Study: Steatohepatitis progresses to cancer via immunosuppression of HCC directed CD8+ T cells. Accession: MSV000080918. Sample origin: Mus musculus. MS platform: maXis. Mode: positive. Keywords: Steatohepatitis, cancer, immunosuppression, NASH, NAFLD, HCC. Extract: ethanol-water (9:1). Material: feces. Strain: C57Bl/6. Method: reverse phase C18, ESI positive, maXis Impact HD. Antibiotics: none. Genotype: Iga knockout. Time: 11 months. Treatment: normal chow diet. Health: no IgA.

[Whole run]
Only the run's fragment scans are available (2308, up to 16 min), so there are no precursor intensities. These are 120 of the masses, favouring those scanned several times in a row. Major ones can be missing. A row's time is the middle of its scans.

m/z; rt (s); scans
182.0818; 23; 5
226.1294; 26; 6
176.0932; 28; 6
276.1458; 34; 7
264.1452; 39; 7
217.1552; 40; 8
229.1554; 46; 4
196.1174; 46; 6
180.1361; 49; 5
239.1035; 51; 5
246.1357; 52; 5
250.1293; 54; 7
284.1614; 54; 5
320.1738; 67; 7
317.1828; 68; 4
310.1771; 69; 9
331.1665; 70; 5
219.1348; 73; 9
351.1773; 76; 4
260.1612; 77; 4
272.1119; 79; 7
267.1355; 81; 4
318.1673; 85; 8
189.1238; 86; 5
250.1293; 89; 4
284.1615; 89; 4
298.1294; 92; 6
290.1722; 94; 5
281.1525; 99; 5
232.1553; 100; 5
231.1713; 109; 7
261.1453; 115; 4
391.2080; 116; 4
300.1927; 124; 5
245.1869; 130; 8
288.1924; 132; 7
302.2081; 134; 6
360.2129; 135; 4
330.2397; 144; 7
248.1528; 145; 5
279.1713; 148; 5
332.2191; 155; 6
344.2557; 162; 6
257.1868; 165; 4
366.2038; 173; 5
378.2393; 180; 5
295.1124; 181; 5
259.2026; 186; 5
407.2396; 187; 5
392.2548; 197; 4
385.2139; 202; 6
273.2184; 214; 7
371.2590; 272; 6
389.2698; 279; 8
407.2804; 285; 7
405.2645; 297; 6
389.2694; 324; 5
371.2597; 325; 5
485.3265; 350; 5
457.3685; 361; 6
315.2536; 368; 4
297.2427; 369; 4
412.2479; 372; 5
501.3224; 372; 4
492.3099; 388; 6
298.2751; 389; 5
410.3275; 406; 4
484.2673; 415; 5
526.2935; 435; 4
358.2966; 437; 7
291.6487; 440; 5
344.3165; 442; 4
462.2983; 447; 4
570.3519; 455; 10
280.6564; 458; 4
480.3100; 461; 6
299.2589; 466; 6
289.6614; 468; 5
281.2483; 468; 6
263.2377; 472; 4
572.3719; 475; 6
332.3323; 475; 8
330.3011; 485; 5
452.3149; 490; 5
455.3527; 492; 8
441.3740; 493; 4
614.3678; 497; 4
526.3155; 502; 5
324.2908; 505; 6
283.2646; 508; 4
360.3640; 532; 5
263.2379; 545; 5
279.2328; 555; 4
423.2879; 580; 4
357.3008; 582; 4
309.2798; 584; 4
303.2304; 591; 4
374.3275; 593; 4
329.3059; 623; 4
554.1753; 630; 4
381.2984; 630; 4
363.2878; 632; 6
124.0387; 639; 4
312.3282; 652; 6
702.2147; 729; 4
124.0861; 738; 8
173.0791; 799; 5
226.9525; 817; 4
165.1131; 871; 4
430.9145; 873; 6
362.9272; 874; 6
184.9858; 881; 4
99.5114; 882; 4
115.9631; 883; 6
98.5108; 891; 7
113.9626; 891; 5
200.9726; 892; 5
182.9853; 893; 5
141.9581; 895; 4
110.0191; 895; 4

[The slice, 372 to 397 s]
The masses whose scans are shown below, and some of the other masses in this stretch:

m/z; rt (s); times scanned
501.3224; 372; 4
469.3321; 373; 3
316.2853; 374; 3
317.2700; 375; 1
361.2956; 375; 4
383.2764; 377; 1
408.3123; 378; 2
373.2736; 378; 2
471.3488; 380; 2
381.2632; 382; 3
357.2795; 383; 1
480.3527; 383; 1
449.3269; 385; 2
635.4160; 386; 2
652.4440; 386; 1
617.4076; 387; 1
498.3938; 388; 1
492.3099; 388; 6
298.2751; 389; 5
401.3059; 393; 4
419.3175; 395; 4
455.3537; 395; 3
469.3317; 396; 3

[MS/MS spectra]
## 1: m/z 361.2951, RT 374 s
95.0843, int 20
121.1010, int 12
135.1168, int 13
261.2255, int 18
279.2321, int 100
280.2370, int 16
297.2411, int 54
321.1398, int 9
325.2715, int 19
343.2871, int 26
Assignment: Precursor loses 2 H2O to 325.2715. Best ion formula, uncertain: C20H41O5+. A better scan would help confirm this. Confidence 0.85.
Chance of each structure for C20H40O5 [M+H]+:
ethyl 9,10,18-trihydroxyoctadecanoate, CCOC(=O)CCCCCCCC(O)C(O)CCCCCCCCO: 0.15
12-ethoxy-9,13-dihydroxyoctadecanoic acid, CCCCCC(O)C(CCC(O)CCCCCCCC(=O)O)OCC: 0.12
ethyl 2,2,3-trihydroxyoctadecanoate, CCCCCCCCCCCCCCCC(O)C(O)(O)C(=O)OCC: 0.04
ethyl 9,10,12-trihydroxyoctadecanoate, CCCCCCC(O)CC(O)C(O)CCCCCCCC(=O)OCC: 0.03
something else: 0.66

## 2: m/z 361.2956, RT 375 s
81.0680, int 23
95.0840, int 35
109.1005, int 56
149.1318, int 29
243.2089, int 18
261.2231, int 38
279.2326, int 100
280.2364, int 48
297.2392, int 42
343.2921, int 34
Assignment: Best ion formula, uncertain: C20H41O5+.

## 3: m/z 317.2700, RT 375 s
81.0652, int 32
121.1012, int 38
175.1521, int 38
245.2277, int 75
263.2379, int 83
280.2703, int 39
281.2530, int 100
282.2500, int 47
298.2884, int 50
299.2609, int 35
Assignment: Precursor loses 3 H2O to 263.2379. Best ion formula, uncertain: C18H37O4+.

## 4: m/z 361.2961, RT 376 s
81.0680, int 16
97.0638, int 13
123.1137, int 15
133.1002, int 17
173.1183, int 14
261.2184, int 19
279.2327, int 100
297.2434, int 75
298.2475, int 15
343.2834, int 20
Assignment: Precursor loses H2O to 343.2834. Best ion formula, uncertain: C20H41O5+. Confidence 0.87.
Chance of each structure for C20H40O5 [M+H]+:
ethyl 9,10,18-trihydroxyoctadecanoate, CCOC(=O)CCCCCCCC(O)C(O)CCCCCCCCO: 0.21
12-ethoxy-9,13-dihydroxyoctadecanoic acid, CCCCCC(O)C(CCC(O)CCCCCCCC(=O)O)OCC: 0.17
ethyl 2,2,3-trihydroxyoctadecanoate, CCCCCCCCCCCCCCCC(O)C(O)(O)C(=O)OCC: 0.05
ethyl 9,10,12-trihydroxyoctadecanoate, CCCCCCC(O)CC(O)C(O)CCCCCCCC(=O)OCC: 0.04
methyl 9,13-dihydroxy-12-methoxyoctadecanoate, CCCCCC(O)C(CCC(O)CCCCCCCC(=O)OC)OC: 0.03
something else: 0.50

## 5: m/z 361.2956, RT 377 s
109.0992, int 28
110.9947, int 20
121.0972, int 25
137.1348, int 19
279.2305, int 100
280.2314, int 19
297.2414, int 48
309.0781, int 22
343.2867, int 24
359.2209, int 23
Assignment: Best ion formula, uncertain: C20H41O5+. Much of the strong signal is not assigned to this ion.

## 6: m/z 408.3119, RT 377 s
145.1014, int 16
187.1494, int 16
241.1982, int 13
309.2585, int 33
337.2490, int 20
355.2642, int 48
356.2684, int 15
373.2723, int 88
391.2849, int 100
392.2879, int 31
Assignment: Likely formula C24H38O4 ([M+NH4]+, ion C24H42NO4+). Confidence 0.94. Class: Steroids and steroid derivatives.
Chance of each structure for C24H38O4 [M+NH4]+:
3a,7k-chenodeoxy-cholic-acid, CC(CCC(=O)O)C1CCC2C3C(=O)CC4CC(O)CCC4(C)C3CCC12C: 0.10
12-Ketolithocholic acid, CC(CCC(=O)O)C1CCC2C3CCC4CC(O)CCC4(C)C3CC(=O)C12C: 0.09
3beta-Hydroxy-11-oxo-5beta-cholan-24-oic Acid, CC(CCC(=O)O)C1CCC2C3CCC4CC(O)CCC4(C)C3C(=O)CC12C: 0.08
something else: 0.73

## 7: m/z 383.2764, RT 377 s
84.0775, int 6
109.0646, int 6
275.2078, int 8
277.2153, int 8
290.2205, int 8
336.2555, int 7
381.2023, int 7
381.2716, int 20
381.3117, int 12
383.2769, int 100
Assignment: No formula scored well. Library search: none.

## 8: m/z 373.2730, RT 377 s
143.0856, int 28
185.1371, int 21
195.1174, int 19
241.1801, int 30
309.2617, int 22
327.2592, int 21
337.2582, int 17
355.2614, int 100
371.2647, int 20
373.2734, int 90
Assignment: Precursor loses H2O to 355.2614. Best ion formula, uncertain: C24H37O3+. May be an in-source fragment.

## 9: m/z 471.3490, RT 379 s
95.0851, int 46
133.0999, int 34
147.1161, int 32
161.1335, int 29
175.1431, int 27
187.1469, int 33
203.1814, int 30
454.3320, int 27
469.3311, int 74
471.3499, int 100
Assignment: Low-mass fragments fit 147.1161 C11H15+, 95.0851 C7H11+. No formula scored well. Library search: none.

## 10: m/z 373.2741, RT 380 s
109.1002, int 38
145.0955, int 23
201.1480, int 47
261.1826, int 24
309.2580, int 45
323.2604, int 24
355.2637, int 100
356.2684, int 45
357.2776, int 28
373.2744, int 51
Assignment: Precursor loses H2O to 355.2637, CH2O2 + H2O to 309.2580. Composition C24H37O3+; not identified further. May be an in-source fragment.

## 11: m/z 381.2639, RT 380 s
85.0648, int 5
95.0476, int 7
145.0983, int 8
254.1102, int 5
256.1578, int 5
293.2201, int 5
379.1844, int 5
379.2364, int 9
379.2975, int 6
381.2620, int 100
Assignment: Best ion formula, uncertain: C22H37O5+. A better scan would help confirm this.

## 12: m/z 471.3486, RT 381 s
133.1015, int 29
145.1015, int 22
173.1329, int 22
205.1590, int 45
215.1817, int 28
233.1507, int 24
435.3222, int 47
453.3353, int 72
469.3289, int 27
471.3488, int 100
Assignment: Precursor loses H2O to 453.3353. Composition C30H47O4+; not identified further.

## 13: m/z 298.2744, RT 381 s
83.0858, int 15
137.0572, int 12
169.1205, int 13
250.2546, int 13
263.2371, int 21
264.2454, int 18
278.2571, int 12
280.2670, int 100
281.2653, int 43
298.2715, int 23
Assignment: Precursor loses H2O + NH3 to 263.2371. Composition C18H36NO2+; not identified further.

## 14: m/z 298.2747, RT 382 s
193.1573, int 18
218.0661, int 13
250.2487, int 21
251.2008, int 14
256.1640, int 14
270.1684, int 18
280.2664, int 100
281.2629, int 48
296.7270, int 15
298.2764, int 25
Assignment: Composition C18H36NO2+; not identified further. Much of the strong signal is not assigned to this ion.

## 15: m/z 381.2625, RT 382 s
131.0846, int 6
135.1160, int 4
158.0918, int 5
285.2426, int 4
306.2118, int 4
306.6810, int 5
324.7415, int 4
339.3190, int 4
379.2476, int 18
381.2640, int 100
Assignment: Best ion formula, uncertain: C22H37O5+. A better scan would help confirm this.

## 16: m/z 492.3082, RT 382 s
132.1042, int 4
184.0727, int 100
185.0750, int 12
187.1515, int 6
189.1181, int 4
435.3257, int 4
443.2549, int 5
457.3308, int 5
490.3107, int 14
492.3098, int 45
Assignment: Likely the lipid LPC 16:2 (C24H46NO7P, [M+H]+). Confidence 0.75.

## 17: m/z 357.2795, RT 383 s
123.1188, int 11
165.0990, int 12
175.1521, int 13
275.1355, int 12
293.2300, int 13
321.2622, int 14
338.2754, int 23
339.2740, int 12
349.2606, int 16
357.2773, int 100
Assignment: Composition C24H37O2+; not identified further. A better scan would help confirm this. Much of the strong signal is not assigned to this ion.

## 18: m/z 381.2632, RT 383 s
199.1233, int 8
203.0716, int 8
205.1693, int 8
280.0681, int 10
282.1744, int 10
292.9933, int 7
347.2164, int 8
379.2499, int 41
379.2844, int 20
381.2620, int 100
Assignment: Best ion formula, uncertain: C22H37O5+. A better scan would help confirm this.

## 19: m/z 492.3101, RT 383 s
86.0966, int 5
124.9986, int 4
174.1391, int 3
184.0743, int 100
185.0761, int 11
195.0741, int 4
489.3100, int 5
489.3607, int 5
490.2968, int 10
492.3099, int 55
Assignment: Composition C24H47NO7P+; not identified further.

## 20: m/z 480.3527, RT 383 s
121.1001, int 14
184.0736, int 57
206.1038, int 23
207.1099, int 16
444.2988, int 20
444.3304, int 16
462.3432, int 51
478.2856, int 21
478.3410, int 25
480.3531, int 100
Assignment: Precursor loses 2 H2O to 444.3304. No formula scored well. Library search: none.

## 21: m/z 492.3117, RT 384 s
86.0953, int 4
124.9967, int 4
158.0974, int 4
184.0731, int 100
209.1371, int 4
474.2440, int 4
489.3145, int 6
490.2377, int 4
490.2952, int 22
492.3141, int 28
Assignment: A weak lead: LPC 16:2, C24H46NO7P, [M+H]+. A better scan would help confirm this. Confidence 0.60.

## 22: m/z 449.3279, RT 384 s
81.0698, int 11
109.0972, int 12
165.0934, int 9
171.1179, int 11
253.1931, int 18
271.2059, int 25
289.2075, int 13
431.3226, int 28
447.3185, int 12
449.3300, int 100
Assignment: Low-mass fragments fit 81.0698 C6H9+. No formula scored well. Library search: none.

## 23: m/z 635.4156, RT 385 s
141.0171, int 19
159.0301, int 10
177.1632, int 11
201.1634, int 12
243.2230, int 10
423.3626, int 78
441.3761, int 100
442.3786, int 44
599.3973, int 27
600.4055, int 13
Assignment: Composition C36H59O9+; not identified further. A better scan would help confirm this. Confidence 0.97.

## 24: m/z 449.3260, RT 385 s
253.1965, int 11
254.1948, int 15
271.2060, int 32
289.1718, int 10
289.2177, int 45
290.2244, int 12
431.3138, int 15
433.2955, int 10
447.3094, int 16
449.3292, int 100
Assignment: Precursor loses H2O to 431.3138. No formula scored well. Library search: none.

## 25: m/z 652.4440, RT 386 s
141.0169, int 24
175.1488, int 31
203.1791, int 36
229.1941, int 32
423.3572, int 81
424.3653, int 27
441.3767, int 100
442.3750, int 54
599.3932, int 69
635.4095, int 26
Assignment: Best ion formula, uncertain: C36H62NO9+.

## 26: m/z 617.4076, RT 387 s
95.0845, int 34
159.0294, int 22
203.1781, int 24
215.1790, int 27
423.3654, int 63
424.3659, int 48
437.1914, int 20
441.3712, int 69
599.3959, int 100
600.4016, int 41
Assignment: Precursor loses H2O to 599.3959, C6H8O6 to 441.3712. Best ion formula, uncertain: C36H57O8+. Confidence 0.86.

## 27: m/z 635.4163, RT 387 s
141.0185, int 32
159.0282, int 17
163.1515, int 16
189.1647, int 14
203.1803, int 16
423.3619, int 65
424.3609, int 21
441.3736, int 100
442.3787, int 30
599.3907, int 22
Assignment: Precursor loses 2 H2O to 599.3907. Composition C36H59O9+; not identified further. A better scan would help confirm this. Confidence 0.97.

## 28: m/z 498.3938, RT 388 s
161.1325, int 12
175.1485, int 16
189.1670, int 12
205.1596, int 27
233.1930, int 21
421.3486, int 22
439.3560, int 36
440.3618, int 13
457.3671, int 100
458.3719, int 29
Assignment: Best ion formula, uncertain: C32H52NO3+. Confidence 0.78.

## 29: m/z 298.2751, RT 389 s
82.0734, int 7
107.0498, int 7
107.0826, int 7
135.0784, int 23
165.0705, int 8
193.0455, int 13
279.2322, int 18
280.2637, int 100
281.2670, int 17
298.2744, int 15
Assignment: Composition C18H36NO2+; not identified further. Confidence 0.98.

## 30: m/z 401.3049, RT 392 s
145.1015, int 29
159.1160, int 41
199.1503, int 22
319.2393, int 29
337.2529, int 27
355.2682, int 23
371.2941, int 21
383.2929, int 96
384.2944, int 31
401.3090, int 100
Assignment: Precursor loses H2O to 383.2929, CH2O to 371.2941. Low-mass fragments fit 159.1160 C12H15+, 145.1015 C11H13+. No formula scored well. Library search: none.

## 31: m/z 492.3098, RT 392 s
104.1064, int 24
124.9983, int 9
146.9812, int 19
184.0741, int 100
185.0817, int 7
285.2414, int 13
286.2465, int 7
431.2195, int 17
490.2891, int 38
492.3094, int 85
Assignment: Likely the lipid LPC 16:2 (C24H46NO7P, [M+H]+). Confidence 0.78.

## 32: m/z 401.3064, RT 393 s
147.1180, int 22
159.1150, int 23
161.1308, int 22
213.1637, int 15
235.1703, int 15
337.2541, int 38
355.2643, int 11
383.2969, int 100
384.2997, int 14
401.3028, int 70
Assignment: Precursor loses C2H6O to 355.2643. Composition C26H41O3+; not identified further. A better scan would help confirm this.

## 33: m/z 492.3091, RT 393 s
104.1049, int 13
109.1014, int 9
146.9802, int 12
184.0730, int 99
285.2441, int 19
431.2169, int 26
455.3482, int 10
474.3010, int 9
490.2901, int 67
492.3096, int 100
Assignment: Likely the lipid LPC 16:2 (C24H46NO7P, [M+H]+).

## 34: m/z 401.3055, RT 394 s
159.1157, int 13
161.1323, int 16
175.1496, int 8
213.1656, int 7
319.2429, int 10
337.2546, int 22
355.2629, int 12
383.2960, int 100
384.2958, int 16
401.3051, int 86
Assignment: Precursor loses C2H6O to 355.2629. [M+H-2H2O]+ of C26H44O5; a weak lead is CCOC(=O)CCC(C)C1CCC2C3C(O)C(O)C4CC(O)CCC4(C)C3CCC12C or something close to it. Confidence 0.51. Class: Steroids and steroid derivatives.
Chance of each structure for C26H44O5 [M+H-2H2O]+:
CCOC(=O)CCC(C)C1CCC2C3C(O)C(O)C4CC(O)CCC4(C)C3CCC12C: 0.40
something else: 0.60

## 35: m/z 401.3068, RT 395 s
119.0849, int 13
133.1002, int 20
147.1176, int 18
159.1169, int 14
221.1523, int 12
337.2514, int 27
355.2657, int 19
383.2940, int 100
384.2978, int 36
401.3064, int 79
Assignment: Precursor loses H2O to 383.2940. [M+H-2H2O]+ of C26H44O5; a weak lead is CCOC(=O)CCC(C)C1CCC2C3C(O)C(O)C4CC(O)CCC4(C)C3CCC12C or something close to it. Confidence 0.51. Class: Steroids and steroid derivatives.
Chance of each structure for C26H44O5 [M+H-2H2O]+:
CCOC(=O)CCC(C)C1CCC2C3C(O)C(O)C4CC(O)CCC4(C)C3CCC12C: 0.40
something else: 0.60

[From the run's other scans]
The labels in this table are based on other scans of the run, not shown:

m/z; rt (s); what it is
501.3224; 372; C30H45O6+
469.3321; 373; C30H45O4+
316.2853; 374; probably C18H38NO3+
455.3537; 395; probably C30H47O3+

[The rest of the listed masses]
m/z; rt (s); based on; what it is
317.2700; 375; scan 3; tentatively C18H37O4+
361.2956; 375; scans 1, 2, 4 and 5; tentatively C20H41O5+
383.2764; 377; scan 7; unlabelled
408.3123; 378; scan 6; probably C24H38O4 [M+NH4]+
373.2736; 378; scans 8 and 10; tentatively C24H37O3+
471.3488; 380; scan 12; probably C30H47O4+
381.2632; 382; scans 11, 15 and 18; tentatively C22H37O5+
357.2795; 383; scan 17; probably C24H37O2+ (the spectrum may be mixed)
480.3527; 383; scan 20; unlabelled
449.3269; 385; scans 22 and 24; unlabelled
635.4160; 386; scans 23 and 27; probably C36H59O9+
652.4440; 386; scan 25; tentatively C36H62NO9+
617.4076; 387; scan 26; tentatively C36H57O8+
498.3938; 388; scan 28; tentatively C32H52NO3+
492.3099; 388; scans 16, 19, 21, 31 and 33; likely LPC 16:2, C24H46NO7P [M+H]+
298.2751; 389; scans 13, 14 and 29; probably C18H36NO2+
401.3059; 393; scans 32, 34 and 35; tentatively CCOC(=O)CCC(C)C1CCC2C3C(O)C(O)C4CC(O)CCC4(C)C3CCC12C or an isomer, C26H44O5 [M+H-2H2O]+
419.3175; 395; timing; probably [M+H-H2O]+ of the molecule that gives 401.3059 (C26H44O5)
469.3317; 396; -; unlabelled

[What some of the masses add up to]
- At 393 s, 2 masses probably come from one molecule, tentatively CCOC(=O)CCC(C)C1CCC2C3C(O)C(O)C4CC(O)CCC4(C)C3CCC12C or an isomer (C26H44O5): 401.3059 [M+H-2H2O]+ and 419.3175 [M+H-H2O]+.